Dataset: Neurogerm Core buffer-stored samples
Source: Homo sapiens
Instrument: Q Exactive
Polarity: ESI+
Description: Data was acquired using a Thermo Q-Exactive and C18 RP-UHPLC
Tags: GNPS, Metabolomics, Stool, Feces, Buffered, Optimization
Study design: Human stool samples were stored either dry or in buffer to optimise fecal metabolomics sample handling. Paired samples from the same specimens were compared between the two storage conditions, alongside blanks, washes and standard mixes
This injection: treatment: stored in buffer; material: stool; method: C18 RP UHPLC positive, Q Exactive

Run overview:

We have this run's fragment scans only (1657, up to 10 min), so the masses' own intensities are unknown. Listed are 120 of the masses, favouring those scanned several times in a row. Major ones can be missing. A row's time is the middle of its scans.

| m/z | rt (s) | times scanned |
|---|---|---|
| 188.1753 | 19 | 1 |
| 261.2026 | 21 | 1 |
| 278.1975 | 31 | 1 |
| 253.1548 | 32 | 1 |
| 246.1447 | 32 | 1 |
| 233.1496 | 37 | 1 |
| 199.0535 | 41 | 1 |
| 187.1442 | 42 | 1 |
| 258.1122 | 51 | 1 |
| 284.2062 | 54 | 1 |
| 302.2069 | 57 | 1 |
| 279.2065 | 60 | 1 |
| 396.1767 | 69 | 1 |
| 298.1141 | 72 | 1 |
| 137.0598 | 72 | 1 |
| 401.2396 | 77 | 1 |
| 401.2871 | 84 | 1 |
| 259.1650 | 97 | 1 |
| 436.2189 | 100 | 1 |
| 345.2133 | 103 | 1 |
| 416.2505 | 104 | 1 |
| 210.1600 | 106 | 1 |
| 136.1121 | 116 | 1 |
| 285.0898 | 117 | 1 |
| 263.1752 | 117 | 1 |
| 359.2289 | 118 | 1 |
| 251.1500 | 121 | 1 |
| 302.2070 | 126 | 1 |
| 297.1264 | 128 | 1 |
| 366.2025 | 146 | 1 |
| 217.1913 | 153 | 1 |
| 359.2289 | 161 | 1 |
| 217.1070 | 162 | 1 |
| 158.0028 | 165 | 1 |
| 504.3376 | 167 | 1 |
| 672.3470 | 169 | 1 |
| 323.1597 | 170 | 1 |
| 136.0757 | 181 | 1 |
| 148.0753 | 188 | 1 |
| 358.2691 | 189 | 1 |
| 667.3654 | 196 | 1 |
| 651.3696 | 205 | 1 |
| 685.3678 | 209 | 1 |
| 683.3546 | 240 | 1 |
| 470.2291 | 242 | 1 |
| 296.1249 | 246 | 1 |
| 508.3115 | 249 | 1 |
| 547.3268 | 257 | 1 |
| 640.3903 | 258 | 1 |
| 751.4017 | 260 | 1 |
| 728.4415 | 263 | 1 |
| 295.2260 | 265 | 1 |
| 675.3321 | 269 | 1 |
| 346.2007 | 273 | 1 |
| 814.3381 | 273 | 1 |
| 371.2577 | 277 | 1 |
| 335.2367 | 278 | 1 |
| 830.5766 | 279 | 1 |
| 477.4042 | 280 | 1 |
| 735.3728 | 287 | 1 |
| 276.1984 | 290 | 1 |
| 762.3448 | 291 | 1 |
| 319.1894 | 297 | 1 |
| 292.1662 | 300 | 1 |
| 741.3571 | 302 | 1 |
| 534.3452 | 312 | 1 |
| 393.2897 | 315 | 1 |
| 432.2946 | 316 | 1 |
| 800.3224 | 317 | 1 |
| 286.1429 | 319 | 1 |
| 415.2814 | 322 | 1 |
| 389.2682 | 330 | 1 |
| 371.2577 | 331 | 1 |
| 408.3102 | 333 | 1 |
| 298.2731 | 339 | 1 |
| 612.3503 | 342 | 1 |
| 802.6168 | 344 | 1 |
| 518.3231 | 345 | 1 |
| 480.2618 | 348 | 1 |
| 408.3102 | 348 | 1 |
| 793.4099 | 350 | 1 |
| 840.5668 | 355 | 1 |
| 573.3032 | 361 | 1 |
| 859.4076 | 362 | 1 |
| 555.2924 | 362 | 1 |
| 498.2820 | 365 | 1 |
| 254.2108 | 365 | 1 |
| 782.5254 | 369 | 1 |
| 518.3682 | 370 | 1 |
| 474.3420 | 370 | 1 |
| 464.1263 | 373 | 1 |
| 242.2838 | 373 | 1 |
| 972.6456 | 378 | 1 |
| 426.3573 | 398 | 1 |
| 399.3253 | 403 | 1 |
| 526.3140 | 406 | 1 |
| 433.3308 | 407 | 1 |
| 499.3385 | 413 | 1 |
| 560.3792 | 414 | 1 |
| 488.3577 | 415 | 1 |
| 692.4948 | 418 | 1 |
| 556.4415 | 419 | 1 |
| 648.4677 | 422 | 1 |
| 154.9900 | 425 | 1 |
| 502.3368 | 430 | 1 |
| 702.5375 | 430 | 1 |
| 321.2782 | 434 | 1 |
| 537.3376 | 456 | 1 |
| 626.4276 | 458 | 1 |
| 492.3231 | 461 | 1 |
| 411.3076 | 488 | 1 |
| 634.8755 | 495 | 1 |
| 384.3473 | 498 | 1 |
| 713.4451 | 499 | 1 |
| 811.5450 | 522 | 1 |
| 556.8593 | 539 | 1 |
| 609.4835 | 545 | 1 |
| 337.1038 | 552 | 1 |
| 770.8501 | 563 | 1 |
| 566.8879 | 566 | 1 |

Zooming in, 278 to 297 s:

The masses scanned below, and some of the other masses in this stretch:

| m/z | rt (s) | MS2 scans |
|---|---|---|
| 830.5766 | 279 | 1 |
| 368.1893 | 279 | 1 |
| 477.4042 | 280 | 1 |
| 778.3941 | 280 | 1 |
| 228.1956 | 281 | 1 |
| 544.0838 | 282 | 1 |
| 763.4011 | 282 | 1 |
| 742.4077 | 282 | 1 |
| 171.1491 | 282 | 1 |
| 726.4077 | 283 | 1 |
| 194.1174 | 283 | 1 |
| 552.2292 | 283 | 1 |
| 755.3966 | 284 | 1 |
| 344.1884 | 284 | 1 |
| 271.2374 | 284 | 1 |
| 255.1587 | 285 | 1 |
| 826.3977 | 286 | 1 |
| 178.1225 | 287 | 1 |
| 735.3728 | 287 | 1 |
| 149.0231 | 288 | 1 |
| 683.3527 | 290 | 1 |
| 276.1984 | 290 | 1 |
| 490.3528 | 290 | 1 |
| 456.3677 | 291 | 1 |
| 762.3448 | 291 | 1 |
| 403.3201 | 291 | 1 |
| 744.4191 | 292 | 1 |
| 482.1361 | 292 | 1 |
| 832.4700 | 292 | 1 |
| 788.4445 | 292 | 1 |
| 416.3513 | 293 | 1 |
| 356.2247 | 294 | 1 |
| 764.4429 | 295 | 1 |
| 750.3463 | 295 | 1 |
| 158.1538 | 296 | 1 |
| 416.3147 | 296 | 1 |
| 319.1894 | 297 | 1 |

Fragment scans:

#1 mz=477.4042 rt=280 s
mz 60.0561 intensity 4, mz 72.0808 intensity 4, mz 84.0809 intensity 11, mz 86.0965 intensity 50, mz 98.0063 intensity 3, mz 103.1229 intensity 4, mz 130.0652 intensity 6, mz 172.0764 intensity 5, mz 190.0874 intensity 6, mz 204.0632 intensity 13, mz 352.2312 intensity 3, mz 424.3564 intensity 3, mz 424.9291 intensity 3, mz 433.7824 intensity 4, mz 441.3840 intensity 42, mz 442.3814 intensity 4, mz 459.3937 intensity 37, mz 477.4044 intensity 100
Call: Ion C29H53N2O3+, likely [M+H]+ of C29H52N2O3; structure open. Estimated probability 0.89. Likely class: Steroids and steroid derivatives.
Annotated peaks: m/z 72.0808 C4H10N+; m/z 84.0809 C5H10N+; m/z 86.0965 C5H12N+; m/z 103.1229 C5H15N2+; m/z 130.0652 C9H8N+; m/z 172.0764 C11H10NO+; m/z 424.3564 C29H46NO+ (loss of 2 H2O + NH3); m/z 441.3840 C29H49N2O+ (loss of 2 H2O); m/z 459.3937 C29H51N2O2+ (loss of H2O); m/z 477.4044 precursor
Ranked candidates for C29H52N2O3 [M+H]+: CC(CCC(=O)NCCCCCN)C1CCC2C3CC(O)C4CC(O)CCC4(C)C3CCC12C (in silico): 10%; CC(CCC(=O)NCCCN(C)C)C1CCC2C3CCC4CC(O)CCC4(C)C3CC(O)C12C: 5%; not listed: 85%

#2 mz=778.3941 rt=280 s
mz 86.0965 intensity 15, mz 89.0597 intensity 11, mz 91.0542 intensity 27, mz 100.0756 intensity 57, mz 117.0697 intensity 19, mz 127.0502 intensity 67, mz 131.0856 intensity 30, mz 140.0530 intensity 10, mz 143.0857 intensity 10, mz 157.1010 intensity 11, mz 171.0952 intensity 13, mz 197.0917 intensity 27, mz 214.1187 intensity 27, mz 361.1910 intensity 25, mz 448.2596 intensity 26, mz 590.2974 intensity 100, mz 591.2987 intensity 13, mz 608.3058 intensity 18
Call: Fragments with one fitting formula: 157.1010 C12H13+, 143.0857 C11H11+, 131.0856 C10H11+, 127.0502 C5H7N2O2+, 117.0697 C9H9+, 100.0756 C5H10NO+, 91.0542 C7H7+, 89.0597 C4H9O2+, 86.0965 C5H12N+. Possible markers: 91.0542 (benzyl or tropylium), 86.0965 (leucine or isoleucine immonium). No formula scored well. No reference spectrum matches.

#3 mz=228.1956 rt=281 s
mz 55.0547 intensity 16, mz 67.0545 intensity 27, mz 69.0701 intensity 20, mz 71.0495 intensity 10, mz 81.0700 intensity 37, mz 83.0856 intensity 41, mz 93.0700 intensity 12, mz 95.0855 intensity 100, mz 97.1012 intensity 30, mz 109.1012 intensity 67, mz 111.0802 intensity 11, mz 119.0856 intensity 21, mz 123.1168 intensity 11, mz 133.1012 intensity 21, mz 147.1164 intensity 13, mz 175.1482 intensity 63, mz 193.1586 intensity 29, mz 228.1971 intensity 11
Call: Ion formula C13H26NO2+; adduct and structure open. Estimated probability 1.00. Likely class: Fatty Acyls.
Annotated peaks: m/z 55.0547 C4H7+ (loss of C9H19NO2); m/z 67.0545 C5H7+ (loss of C8H19NO2); m/z 69.0701 C5H9+ (loss of C8H17NO2); m/z 71.0495 C4H7O+ (loss of C9H19NO); m/z 81.0700 C6H9+ (loss of C7H17NO2); m/z 83.0856 C6H11+ (loss of C7H15NO2); m/z 93.0700 C7H9+; m/z 95.0855 C7H11+ (loss of C6H15NO2); m/z 97.1012 C7H13+ (loss of C6H13NO2); m/z 109.1012 C8H13+ (loss of C5H13NO2); m/z 111.0802 C7H11O+ (loss of C6H15NO); m/z 119.0856 C9H11+; m/z 123.1168 C9H15+ (loss of C4H11NO2); m/z 133.1012 C10H13+; m/z 147.1164 C11H15+; m/z 175.1482 C13H19+ (loss of 2 H2O + NH3); m/z 193.1586 C13H21O+ (loss of H2O + NH3); m/z 228.1971 precursor

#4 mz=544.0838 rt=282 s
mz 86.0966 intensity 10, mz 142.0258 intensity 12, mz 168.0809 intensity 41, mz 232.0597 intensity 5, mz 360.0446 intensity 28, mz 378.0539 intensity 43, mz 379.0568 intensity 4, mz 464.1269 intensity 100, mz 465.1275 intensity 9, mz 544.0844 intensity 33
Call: Precursor loses SO3 to 464.1269. Fragments with one fitting formula: 86.0966 C5H12N+. No formula scored well. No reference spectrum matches.

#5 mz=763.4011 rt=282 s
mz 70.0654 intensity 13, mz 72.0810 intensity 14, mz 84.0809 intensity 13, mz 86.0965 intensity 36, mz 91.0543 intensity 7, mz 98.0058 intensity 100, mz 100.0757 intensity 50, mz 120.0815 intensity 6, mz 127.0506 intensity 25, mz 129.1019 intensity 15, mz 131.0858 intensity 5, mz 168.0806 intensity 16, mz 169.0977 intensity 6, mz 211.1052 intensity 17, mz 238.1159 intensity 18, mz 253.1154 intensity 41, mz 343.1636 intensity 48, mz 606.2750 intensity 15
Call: Fragments with one fitting formula: 131.0858 C10H11+, 127.0506 C5H7N2O2+, 120.0815 C8H10N+, 100.0757 C5H10NO+, 91.0543 C7H7+, 86.0965 C5H12N+, 84.0809 C5H10N+, 72.0810 C4H10N+, 70.0654 C4H8N+. Possible markers: 86.0965 (leucine or isoleucine immonium). No formula scored well. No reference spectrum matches.

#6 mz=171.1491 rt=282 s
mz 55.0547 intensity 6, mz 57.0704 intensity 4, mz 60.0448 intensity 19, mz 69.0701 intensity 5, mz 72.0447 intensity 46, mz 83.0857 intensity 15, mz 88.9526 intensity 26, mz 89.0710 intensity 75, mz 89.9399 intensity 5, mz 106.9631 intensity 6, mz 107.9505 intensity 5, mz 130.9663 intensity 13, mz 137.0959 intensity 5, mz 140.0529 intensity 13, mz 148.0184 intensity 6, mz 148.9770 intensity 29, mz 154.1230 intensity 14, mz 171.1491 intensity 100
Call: Ion formula C9H19N2O+; adduct and structure open. Estimated probability 0.96.
Annotated peaks: m/z 55.0547 C4H7+ (loss of C5H12N2O); m/z 57.0704 C4H9+ (loss of C5H10N2O); m/z 60.0448 C2H6NO+ (loss of C7H13N); m/z 69.0701 C5H9+ (loss of C4H10N2O); m/z 72.0447 C3H6NO+ (loss of C6H13N); m/z 83.0857 C6H11+ (loss of C3H8N2O); m/z 89.0710 C3H9N2O+ (loss of C6H10); m/z 154.1230 C9H16NO+ (loss of NH3); m/z 171.1491 precursor
Ranked candidates for C9H18N2O [M+H]+: 3-Cyclohexyl-1,1-dimethylurea, CN(C)C(=O)NC1CCCCC1: 37%; not listed: 63%

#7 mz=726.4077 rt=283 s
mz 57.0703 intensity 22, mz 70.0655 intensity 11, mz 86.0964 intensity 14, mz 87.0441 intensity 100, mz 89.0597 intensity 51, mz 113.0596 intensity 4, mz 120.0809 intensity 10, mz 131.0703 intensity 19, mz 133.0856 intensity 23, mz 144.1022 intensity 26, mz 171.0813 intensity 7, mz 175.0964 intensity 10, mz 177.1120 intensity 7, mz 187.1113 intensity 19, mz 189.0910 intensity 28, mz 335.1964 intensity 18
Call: Fragments with one fitting formula: 144.1022 C7H14NO2+, 131.0703 C6H11O3+, 120.0809 C8H10N+, 89.0597 C4H9O2+, 87.0441 C4H7O2+, 86.0964 C5H12N+, 70.0655 C4H8N+, 57.0703 C4H9+. Possible markers: 89.0597 (polyethylene glycol unit). No formula scored well. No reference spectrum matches.

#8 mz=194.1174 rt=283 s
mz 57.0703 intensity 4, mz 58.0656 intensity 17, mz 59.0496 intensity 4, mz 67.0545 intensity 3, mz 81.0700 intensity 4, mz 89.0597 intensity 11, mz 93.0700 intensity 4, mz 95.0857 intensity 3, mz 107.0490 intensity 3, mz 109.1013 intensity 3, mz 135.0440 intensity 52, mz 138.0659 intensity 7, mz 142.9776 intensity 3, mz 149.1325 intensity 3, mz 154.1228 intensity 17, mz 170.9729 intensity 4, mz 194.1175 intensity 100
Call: Ion formula C11H16NO2+; adduct and structure open. Estimated probability 1.00.
Annotated peaks: m/z 57.0703 C4H9+ (loss of C7H7NO2); m/z 58.0656 C3H8N+ (loss of C8H8O2); m/z 59.0496 C3H7O+ (loss of C8H9NO); m/z 67.0545 C5H7+ (loss of C6H9NO2); m/z 81.0700 C6H9+ (loss of C5H7NO2); m/z 93.0700 C7H9+ (loss of C4H7NO2); m/z 95.0857 C7H11+ (loss of C4H5NO2); m/z 107.0490 C7H7O+ (loss of C4H9NO); m/z 109.1013 C8H13+ (loss of C3H3NO2); m/z 135.0440 C8H7O2+ (loss of C3H9N); m/z 194.1175 precursor
Ranked candidates for C11H16NO2 [M]+: (4-carboxyphenyl)methyl-trimethylazanium, C[N+](C)(C)Cc1ccc(C(=O)O)cc1: 15%; not listed: 85%

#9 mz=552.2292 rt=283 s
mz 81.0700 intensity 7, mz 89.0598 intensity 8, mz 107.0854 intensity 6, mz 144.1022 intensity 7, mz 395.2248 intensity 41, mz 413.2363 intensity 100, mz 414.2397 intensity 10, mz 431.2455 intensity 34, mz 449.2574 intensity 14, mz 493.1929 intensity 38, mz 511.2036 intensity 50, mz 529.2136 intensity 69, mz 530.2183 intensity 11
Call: Fragments with one fitting formula: 144.1022 C7H14NO2+, 107.0854 C8H11+, 89.0598 C4H9O2+, 81.0700 C6H9+. No formula scored well. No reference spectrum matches.

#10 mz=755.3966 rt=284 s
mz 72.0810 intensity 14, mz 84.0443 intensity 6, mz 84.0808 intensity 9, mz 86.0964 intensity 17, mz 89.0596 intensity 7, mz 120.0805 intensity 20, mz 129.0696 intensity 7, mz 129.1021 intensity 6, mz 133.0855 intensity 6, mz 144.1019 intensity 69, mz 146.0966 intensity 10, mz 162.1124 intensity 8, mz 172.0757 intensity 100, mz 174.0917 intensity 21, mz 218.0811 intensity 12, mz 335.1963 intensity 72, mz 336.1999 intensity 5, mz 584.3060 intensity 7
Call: Fragments with one fitting formula: 162.1124 C7H16NO3+, 146.0966 C10H12N+, 144.1019 C7H14NO2+, 129.1021 C6H13N2O+, 129.0696 C10H9+, 120.0805 C8H10N+, 89.0596 C4H9O2+, 86.0964 C5H12N+, 84.0808 C5H10N+, 84.0443 C4H6NO+, 72.0810 C4H10N+. Possible markers: 120.0805 (phenylalanine immonium), 86.0964 (leucine or isoleucine immonium). Formula candidates: C37H59N2O14+, score 0.08. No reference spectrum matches.

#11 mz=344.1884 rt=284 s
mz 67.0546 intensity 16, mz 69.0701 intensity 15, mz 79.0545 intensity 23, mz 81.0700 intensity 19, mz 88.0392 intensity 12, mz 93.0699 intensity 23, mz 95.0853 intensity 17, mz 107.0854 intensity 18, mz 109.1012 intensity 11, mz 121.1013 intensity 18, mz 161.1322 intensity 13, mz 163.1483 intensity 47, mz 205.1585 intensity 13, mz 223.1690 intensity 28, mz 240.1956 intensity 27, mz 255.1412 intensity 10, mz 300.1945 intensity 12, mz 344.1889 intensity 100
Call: Ion formula probably C17H30NO4S+. Estimated probability 0.63.
Annotated peaks: m/z 67.0546 C5H7+; m/z 69.0701 C5H9+; m/z 79.0545 C6H7+; m/z 81.0700 C6H9+; m/z 88.0392 C3H6NO2+; m/z 93.0699 C7H9+; m/z 95.0853 C7H11+; m/z 107.0854 C8H11+; m/z 109.1012 C8H13+; m/z 121.1013 C9H13+; m/z 161.1322 C12H17+ (loss of C5H13NO4S); m/z 163.1483 C12H19+ (loss of C5H11NO4S); m/z 205.1585 C14H21O+ (loss of C3H9NO3S); m/z 223.1690 C14H23O2+ (loss of C3H7NO2S); m/z 240.1956 C14H26NO2+ (loss of C3H4O2S); m/z 255.1412 C14H23O2S+ (loss of C3H7NO2); m/z 344.1889 precursor

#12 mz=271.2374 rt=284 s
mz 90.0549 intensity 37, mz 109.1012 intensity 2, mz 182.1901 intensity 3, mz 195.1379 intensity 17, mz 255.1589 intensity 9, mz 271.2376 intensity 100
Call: Formula candidates: C15H31N2O2+, score 0.83. If right, neutral C15H30N2O2, [M+H]+. Under C15H31N2O2+: assigned product ions: 182.1901 C12H24N+, 109.1012 C8H13+, 90.0549 C3H8NO2+. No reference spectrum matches.

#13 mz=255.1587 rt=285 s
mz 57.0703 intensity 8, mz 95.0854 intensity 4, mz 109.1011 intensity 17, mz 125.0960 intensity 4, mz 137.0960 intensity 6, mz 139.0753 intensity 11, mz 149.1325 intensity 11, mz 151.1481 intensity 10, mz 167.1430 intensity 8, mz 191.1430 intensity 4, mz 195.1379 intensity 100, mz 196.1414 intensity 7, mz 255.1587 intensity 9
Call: Ion formula C14H23O4+; adduct and structure open. Estimated probability 0.99.
Annotated peaks: m/z 57.0703 C4H9+ (loss of C10H14O4); m/z 95.0854 C7H11+ (loss of C7H12O4); m/z 109.1011 C8H13+ (loss of C6H10O4); m/z 125.0960 C8H13O+ (loss of C6H10O3); m/z 137.0960 C9H13O+ (loss of C5H10O3); m/z 139.0753 C8H11O2+ (loss of C6H12O2); m/z 149.1325 C11H17+ (loss of C3H6O4); m/z 151.1481 C11H19+ (loss of C3H4O4); m/z 167.1430 C11H19O+ (loss of C3H4O3); m/z 191.1430 C13H19O+ (loss of CH2O2 + H2O); m/z 195.1379 C12H19O2+ (loss of C2H4O2); m/z 255.1587 precursor

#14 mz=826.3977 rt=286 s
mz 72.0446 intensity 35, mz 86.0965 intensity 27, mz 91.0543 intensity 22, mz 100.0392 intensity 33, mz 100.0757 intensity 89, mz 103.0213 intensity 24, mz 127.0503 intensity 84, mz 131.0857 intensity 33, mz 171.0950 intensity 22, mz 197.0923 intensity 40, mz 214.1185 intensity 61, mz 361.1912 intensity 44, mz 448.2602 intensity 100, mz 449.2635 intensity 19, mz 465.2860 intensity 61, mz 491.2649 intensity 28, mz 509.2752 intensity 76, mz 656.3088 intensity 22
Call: Fragments with one fitting formula: 131.0857 C10H11+, 127.0503 C5H7N2O2+, 100.0757 C5H10NO+, 100.0392 C4H6NO2+, 91.0543 C7H7+, 86.0965 C5H12N+, 72.0446 C3H6NO+. Possible markers: 91.0543 (benzyl or tropylium), 86.0965 (leucine or isoleucine immonium). No formula scored well. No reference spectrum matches.

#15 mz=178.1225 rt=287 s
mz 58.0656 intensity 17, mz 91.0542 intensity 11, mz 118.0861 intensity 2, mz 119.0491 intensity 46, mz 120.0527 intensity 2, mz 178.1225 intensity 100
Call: Ion formula C11H16NO+; adduct and structure open. Estimated probability 1.00. Likely class: Benzene and substituted derivatives.
Annotated peaks: m/z 58.0656 C3H8N+ (loss of C8H8O); m/z 91.0542 C7H7+ (loss of C4H9NO); m/z 119.0491 C8H7O+ (loss of C3H9N); m/z 178.1225 precursor
Ranked candidates for C11H16NO [M]+: (3-formylphenyl)methyl-trimethylazanium, C[N+](C)(C)Cc1cccc(C=O)c1: 34%; (2-formylphenyl)methyl-trimethylazanium, C[N+](C)(C)Cc1ccccc1C=O: 27%; trimethyl(phenacyl)azanium, C[N+](C)(C)CC(=O)c1ccccc1: 16%; (4-formylphenyl)methyl-trimethylazanium, C[N+](C)(C)Cc1ccc(C=O)cc1: 4%; not listed: 19%

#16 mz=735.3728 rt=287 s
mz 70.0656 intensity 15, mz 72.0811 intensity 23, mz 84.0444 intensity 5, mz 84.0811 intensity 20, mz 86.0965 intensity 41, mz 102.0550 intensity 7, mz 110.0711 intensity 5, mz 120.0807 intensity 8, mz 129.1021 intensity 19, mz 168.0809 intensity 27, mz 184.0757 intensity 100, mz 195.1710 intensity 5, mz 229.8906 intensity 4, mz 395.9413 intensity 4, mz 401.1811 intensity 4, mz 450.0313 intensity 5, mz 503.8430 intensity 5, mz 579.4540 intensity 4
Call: Fragments with one fitting formula: 129.1021 C6H13N2O+, 120.0807 C8H10N+, 110.0711 C5H8N3+, 102.0550 C4H8NO2+, 86.0965 C5H12N+, 84.0811 C5H10N+, 72.0811 C4H10N+, 70.0656 C4H8N+. Possible markers: 84.0811 (lysine or pipecolate immonium). No formula scored well. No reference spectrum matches.

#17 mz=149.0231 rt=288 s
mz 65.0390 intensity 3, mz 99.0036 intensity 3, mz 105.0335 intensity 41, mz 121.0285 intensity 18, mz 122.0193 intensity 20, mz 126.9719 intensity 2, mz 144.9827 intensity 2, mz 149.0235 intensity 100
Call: Ion formula C8H5O3+; adduct and structure open. Estimated probability 0.99.
Annotated peaks: m/z 65.0390 C5H5+ (loss of C3O3); m/z 105.0335 C7H5O+ (loss of CO2); m/z 121.0285 C7H5O2+ (loss of CO); m/z 149.0235 precursor

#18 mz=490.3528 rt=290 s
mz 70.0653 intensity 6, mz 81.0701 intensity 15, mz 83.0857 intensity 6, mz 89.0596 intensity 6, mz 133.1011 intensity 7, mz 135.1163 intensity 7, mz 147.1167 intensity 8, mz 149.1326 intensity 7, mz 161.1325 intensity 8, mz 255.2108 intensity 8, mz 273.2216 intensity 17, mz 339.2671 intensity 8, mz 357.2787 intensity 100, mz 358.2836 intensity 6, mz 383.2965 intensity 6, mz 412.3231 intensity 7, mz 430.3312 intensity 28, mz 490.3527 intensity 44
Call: Ion formula C29H48NO5+; adduct and structure open. Estimated probability 0.99. Likely class: Steroids and steroid derivatives.
Annotated peaks: m/z 70.0653 C4H8N+; m/z 81.0701 C6H9+; m/z 83.0857 C6H11+; m/z 133.1011 C10H13+; m/z 135.1163 C10H15+; m/z 147.1167 C11H15+; m/z 149.1326 C11H17+; m/z 161.1325 C12H17+; m/z 255.2108 C19H27+; m/z 273.2216 C19H29O+; m/z 339.2671 C24H35O+ (loss of C5H13NO4); m/z 357.2787 C24H37O2+ (loss of C5H11NO3); m/z 430.3312 C27H44NO3+ (loss of C2H4O2); m/z 490.3527 precursor

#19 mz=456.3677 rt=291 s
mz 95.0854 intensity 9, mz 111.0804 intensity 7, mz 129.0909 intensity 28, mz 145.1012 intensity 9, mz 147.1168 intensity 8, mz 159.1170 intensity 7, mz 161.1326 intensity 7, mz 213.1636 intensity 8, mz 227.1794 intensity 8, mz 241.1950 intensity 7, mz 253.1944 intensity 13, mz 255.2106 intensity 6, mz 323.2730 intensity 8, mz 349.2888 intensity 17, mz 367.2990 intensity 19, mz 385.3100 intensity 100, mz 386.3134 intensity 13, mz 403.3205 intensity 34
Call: [M+NH4]+ of C26H46O5; a weak lead is CC(O)C(O)CCC(C)C1CCC2C3C(O)CC4CC(O)CCC4(C)C3CC(O)C12C or something close to it. Estimated probability 0.52. Likely class: Steroids and steroid derivatives.
Annotated peaks: m/z 95.0854 C7H11+; m/z 111.0804 C7H11O+; m/z 129.0909 C7H13O2+; m/z 145.1012 C11H13+; m/z 147.1168 C11H15+; m/z 159.1170 C12H15+; m/z 161.1326 C12H17+; m/z 213.1636 C16H21+; m/z 227.1794 C17H23+; m/z 241.1950 C18H25+; m/z 323.2730 C24H35+; m/z 367.2990 C26H39O+; m/z 385.3100 C26H41O2+; m/z 403.3205 C26H43O3+ (loss of 2 H2O + NH3)
Ranked candidates for C26H46O5 [M+NH4]+: CC(O)C(O)CCC(C)C1CCC2C3C(O)CC4CC(O)CCC4(C)C3CC(O)C12C: 22%; CC(CCC(O)CCO)C1CCC2C3C(O)CC4CC(O)CCC4(C)C3CC(O)C12C: 13%; not listed: 65%

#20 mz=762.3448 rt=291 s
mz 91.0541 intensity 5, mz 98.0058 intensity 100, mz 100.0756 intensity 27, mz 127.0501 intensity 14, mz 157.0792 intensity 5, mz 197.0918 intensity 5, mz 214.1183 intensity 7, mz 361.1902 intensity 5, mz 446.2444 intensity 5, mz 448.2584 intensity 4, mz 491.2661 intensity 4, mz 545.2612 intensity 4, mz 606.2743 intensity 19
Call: Ion C39H52N7O5S2+, likely [M+H]+ of C39H51N7O5S2; structure open. Estimated probability 0.99. Likely class: Carboxylic acids and derivatives.
Annotated peaks: m/z 91.0541 C7H7+; m/z 98.0058 C4H4NS+; m/z 100.0756 C5H10NO+; m/z 127.0501 C5H7N2O2+; m/z 157.0792 C7H13N2S+; m/z 197.0918 C9H13N2O3+; m/z 214.1183 C9H16N3O3+
Ranked candidates for C39H51N7O5S2 [M+H]+: CCc1nc(CN(C)C(=O)NC(CCN2CCOCC2)C(=O)NC(CCC(Cc2ccccc2)NC(=O)OCc2cncs2)Cc2ccccc2)cs1 (in silico): 7%; CC(C)c1nc(CNC(=O)NC(CCN2CCOCC2)C(=O)NC(CCC(Cc2ccccc2)NC(=O)OCc2cncs2)Cc2ccccc2)cs1 (in silico): 5%; not listed: 88%

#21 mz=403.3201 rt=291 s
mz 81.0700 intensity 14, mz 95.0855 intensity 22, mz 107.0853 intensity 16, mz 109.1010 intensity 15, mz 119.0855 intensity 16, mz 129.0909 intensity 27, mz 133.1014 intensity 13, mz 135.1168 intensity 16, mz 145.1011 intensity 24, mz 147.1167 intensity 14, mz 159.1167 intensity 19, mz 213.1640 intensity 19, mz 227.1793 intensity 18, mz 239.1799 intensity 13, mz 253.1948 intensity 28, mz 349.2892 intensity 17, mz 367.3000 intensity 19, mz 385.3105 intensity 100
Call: Elutes with scan 19, and the two masses fit one molecule, C26H46O5, as [M+NH4]+ there and [M+H-2H2O]+ here. That would make the ion C26H43O3+.
Annotated peaks: m/z 81.0700 C6H9+; m/z 95.0855 C7H11+; m/z 107.0853 C8H11+; m/z 109.1010 C8H13+; m/z 119.0855 C9H11+; m/z 129.0909 C7H13O2+; m/z 133.1014 C10H13+; m/z 135.1168 C10H15+; m/z 145.1011 C11H13+; m/z 147.1167 C11H15+; m/z 159.1167 C12H15+; m/z 213.1640 C16H21+ (loss of C10H22O3); m/z 227.1793 C17H23+ (loss of C9H20O3); m/z 349.2892 C26H37+ (loss of 3 H2O); m/z 367.3000 C26H39O+ (loss of 2 H2O); m/z 385.3105 C26H41O2+ (loss of H2O)

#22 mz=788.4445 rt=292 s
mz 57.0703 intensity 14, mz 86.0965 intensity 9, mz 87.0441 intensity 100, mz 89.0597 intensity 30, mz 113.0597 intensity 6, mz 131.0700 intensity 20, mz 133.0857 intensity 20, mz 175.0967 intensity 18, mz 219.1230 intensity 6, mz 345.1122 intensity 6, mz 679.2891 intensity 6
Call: Fragments with one fitting formula: 133.0857 C6H13O3+, 113.0597 C6H9O2+, 89.0597 C4H9O2+, 87.0441 C4H7O2+, 86.0965 C5H12N+, 57.0703 C4H9+. Possible markers: 133.0857 (polyethylene glycol unit), 89.0597 (polyethylene glycol unit). No formula scored well. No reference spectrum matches.

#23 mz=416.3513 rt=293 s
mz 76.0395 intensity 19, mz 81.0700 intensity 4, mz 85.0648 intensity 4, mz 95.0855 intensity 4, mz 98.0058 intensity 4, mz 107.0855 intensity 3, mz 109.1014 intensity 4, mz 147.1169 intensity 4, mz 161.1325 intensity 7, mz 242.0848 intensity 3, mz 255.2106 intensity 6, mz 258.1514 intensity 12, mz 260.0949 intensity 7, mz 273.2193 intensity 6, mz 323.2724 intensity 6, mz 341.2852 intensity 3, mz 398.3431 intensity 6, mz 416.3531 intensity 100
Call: [M+H]+ of C27H45NO2; best candidate, uncertain: Tomatidine, CC1CCC2(NC1)OC1CC3C4CCC5CC(O)CCC5(C)C4CCC3(C)C1C2C. Estimated probability 0.56. Likely class: Steroids and steroid derivatives.
Annotated peaks: m/z 76.0395 C2H6NO2+; m/z 81.0700 C6H9+; m/z 85.0648 C5H9O+; m/z 95.0855 C7H11+; m/z 107.0855 C8H11+; m/z 109.1014 C8H13+; m/z 147.1169 C11H15+; m/z 161.1325 C12H17+; m/z 255.2106 C19H27+ (loss of C8H19NO2); m/z 323.2724 C24H35+; m/z 341.2852 C24H37O+ (loss of C3H9NO); m/z 398.3431 C27H44NO+ (loss of H2O); m/z 416.3531 precursor
Ranked candidates for C27H45NO2 [M+H]+: Tomatidine, CC1CCC2(NC1)OC1CC3C4CCC5CC(O)CCC5(C)C4CCC3(C)C1C2C: 56%; C=C(CN)CCC1OC2CC3C4CCC5CC(O)CCC5(C)C4CCC3(C)C2C1C: 6%; CC1=C(CCC(C)CN)OC2CC3C4CCC5CC(O)CCC5(C)C4CCC3(C)C12: 3%; not listed: 35%

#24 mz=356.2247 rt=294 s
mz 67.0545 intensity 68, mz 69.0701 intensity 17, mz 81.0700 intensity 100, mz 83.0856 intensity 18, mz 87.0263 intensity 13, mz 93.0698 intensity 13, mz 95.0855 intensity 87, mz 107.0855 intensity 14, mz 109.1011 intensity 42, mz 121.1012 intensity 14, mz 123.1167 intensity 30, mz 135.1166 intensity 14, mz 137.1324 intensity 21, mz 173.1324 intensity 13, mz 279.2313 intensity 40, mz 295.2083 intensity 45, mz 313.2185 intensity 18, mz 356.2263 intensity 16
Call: Ion formula C19H34NO3S+; adduct and structure open. Estimated probability 0.97.
Annotated peaks: m/z 67.0545 C5H7+; m/z 69.0701 C5H9+; m/z 81.0700 C6H9+; m/z 83.0856 C6H11+; m/z 87.0263 C4H7S+; m/z 93.0698 C7H9+; m/z 95.0855 C7H11+; m/z 107.0855 C8H11+; m/z 109.1011 C8H13+; m/z 121.1012 C9H13+; m/z 123.1167 C9H15+; m/z 135.1166 C10H15+; m/z 137.1324 C10H17+; m/z 173.1324 C13H17+; m/z 279.2313 C18H31O2+ (loss of CH3NOS); m/z 295.2083 C18H31OS+ (loss of CH3NO2); m/z 313.2185 C18H33O2S+ (loss of HNCO); m/z 356.2263 precursor

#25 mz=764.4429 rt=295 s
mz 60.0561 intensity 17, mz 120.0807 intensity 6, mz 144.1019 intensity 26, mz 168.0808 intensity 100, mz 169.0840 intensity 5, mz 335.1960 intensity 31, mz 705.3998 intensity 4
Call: Fragments with one fitting formula: 144.1019 C7H14NO2+, 120.0807 C8H10N+. No formula scored well. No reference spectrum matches.

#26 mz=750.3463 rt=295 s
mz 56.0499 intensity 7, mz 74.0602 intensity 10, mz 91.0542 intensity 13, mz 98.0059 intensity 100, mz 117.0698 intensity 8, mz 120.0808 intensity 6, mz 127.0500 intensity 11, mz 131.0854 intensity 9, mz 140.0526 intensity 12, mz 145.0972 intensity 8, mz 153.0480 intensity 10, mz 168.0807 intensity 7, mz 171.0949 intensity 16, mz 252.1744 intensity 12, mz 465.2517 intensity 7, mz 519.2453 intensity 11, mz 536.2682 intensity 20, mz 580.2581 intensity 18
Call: Level 3: related to the [M+H]+ ion of Cobicistat, CC(C)c1nc(CN(C)C(=O)NC(CCN2CCOCC2)C(=O)NC(CCC(Cc2ccccc2)NC(=O)OCc2cncs2)Cc2ccccc2)cs1, with -C2H2 (-26.0157 Da). Ion C38H52N7O5S2+, neutral C38H51N7O5S2. The formula is firmer than the structure.
Annotated peaks: m/z 56.0499 C3H6N+; m/z 74.0602 C3H8NO+; m/z 91.0542 C7H7+; m/z 98.0059 C4H4NS+; m/z 117.0698 C9H9+; m/z 120.0808 C8H10N+; m/z 127.0500 C5H7N2O2+; m/z 131.0854 C10H11+; m/z 140.0526 C7H10NS+; m/z 171.0949 C8H15N2S+; m/z 580.2581 C30H38N5O5S+ (loss of C8H14N2S)

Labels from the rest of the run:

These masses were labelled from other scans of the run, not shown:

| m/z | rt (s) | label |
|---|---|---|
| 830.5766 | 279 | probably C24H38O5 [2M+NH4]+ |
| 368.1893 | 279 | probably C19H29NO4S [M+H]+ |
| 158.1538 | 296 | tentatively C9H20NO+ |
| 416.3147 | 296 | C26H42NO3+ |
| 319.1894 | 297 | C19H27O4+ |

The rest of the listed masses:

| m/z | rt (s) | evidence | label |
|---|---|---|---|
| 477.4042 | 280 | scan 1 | probably C29H52N2O3 [M+H]+ |
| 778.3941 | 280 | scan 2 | not assigned |
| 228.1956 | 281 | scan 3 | C13H26NO2+ |
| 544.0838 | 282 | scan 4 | not assigned |
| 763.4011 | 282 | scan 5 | not assigned |
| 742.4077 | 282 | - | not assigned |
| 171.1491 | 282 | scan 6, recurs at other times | C9H19N2O+ (perhaps background, or a peak's tail) |
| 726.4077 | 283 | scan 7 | not assigned |
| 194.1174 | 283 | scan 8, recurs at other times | C11H16NO2+ (perhaps background, or a peak's tail) |
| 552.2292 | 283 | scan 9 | not assigned |
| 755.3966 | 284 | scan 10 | not assigned |
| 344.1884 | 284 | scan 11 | tentatively C17H30NO4S+ |
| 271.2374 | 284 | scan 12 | not assigned |
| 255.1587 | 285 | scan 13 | C14H23O4+ |
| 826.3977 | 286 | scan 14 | not assigned |
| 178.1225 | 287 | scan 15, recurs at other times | C11H16NO+ (perhaps background, or a peak's tail) |
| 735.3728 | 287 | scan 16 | not assigned |
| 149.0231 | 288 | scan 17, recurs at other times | C8H5O3+ (perhaps background, or a peak's tail) |
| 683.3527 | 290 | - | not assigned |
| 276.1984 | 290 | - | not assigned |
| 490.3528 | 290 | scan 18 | C29H48NO5+ |
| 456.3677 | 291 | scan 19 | tentatively CC(O)C(O)CCC(C)C1CCC2C3C(O)CC4CC(O)CCC4(C)C3CC(O)C12C or an isomer, C26H46O5 [M+NH4]+ |
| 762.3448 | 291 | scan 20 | probably C39H51N7O5S2 [M+H]+ |
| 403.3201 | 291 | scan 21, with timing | probably [M+H-2H2O]+ of the molecule that gives 456.3677 (C26H46O5) |
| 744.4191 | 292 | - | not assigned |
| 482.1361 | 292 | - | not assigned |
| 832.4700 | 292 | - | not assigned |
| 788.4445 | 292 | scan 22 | not assigned |
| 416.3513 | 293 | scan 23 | tentatively Tomatidine, C27H45NO2 [M+H]+ |
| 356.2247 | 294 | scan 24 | C19H34NO3S+ |
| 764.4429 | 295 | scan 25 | not assigned |
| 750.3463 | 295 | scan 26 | probably C38H51N7O5S2 [M+H]+ |

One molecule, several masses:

- At 291 s, 2 masses probably come from one molecule, tentatively CC(O)C(O)CCC(C)C1CCC2C3C(O)CC4CC(O)CCC4(C)C3CC(O)C12C or an isomer (C26H46O5): 456.3677 [M+NH4]+ and 403.3201 [M+H-2H2O]+.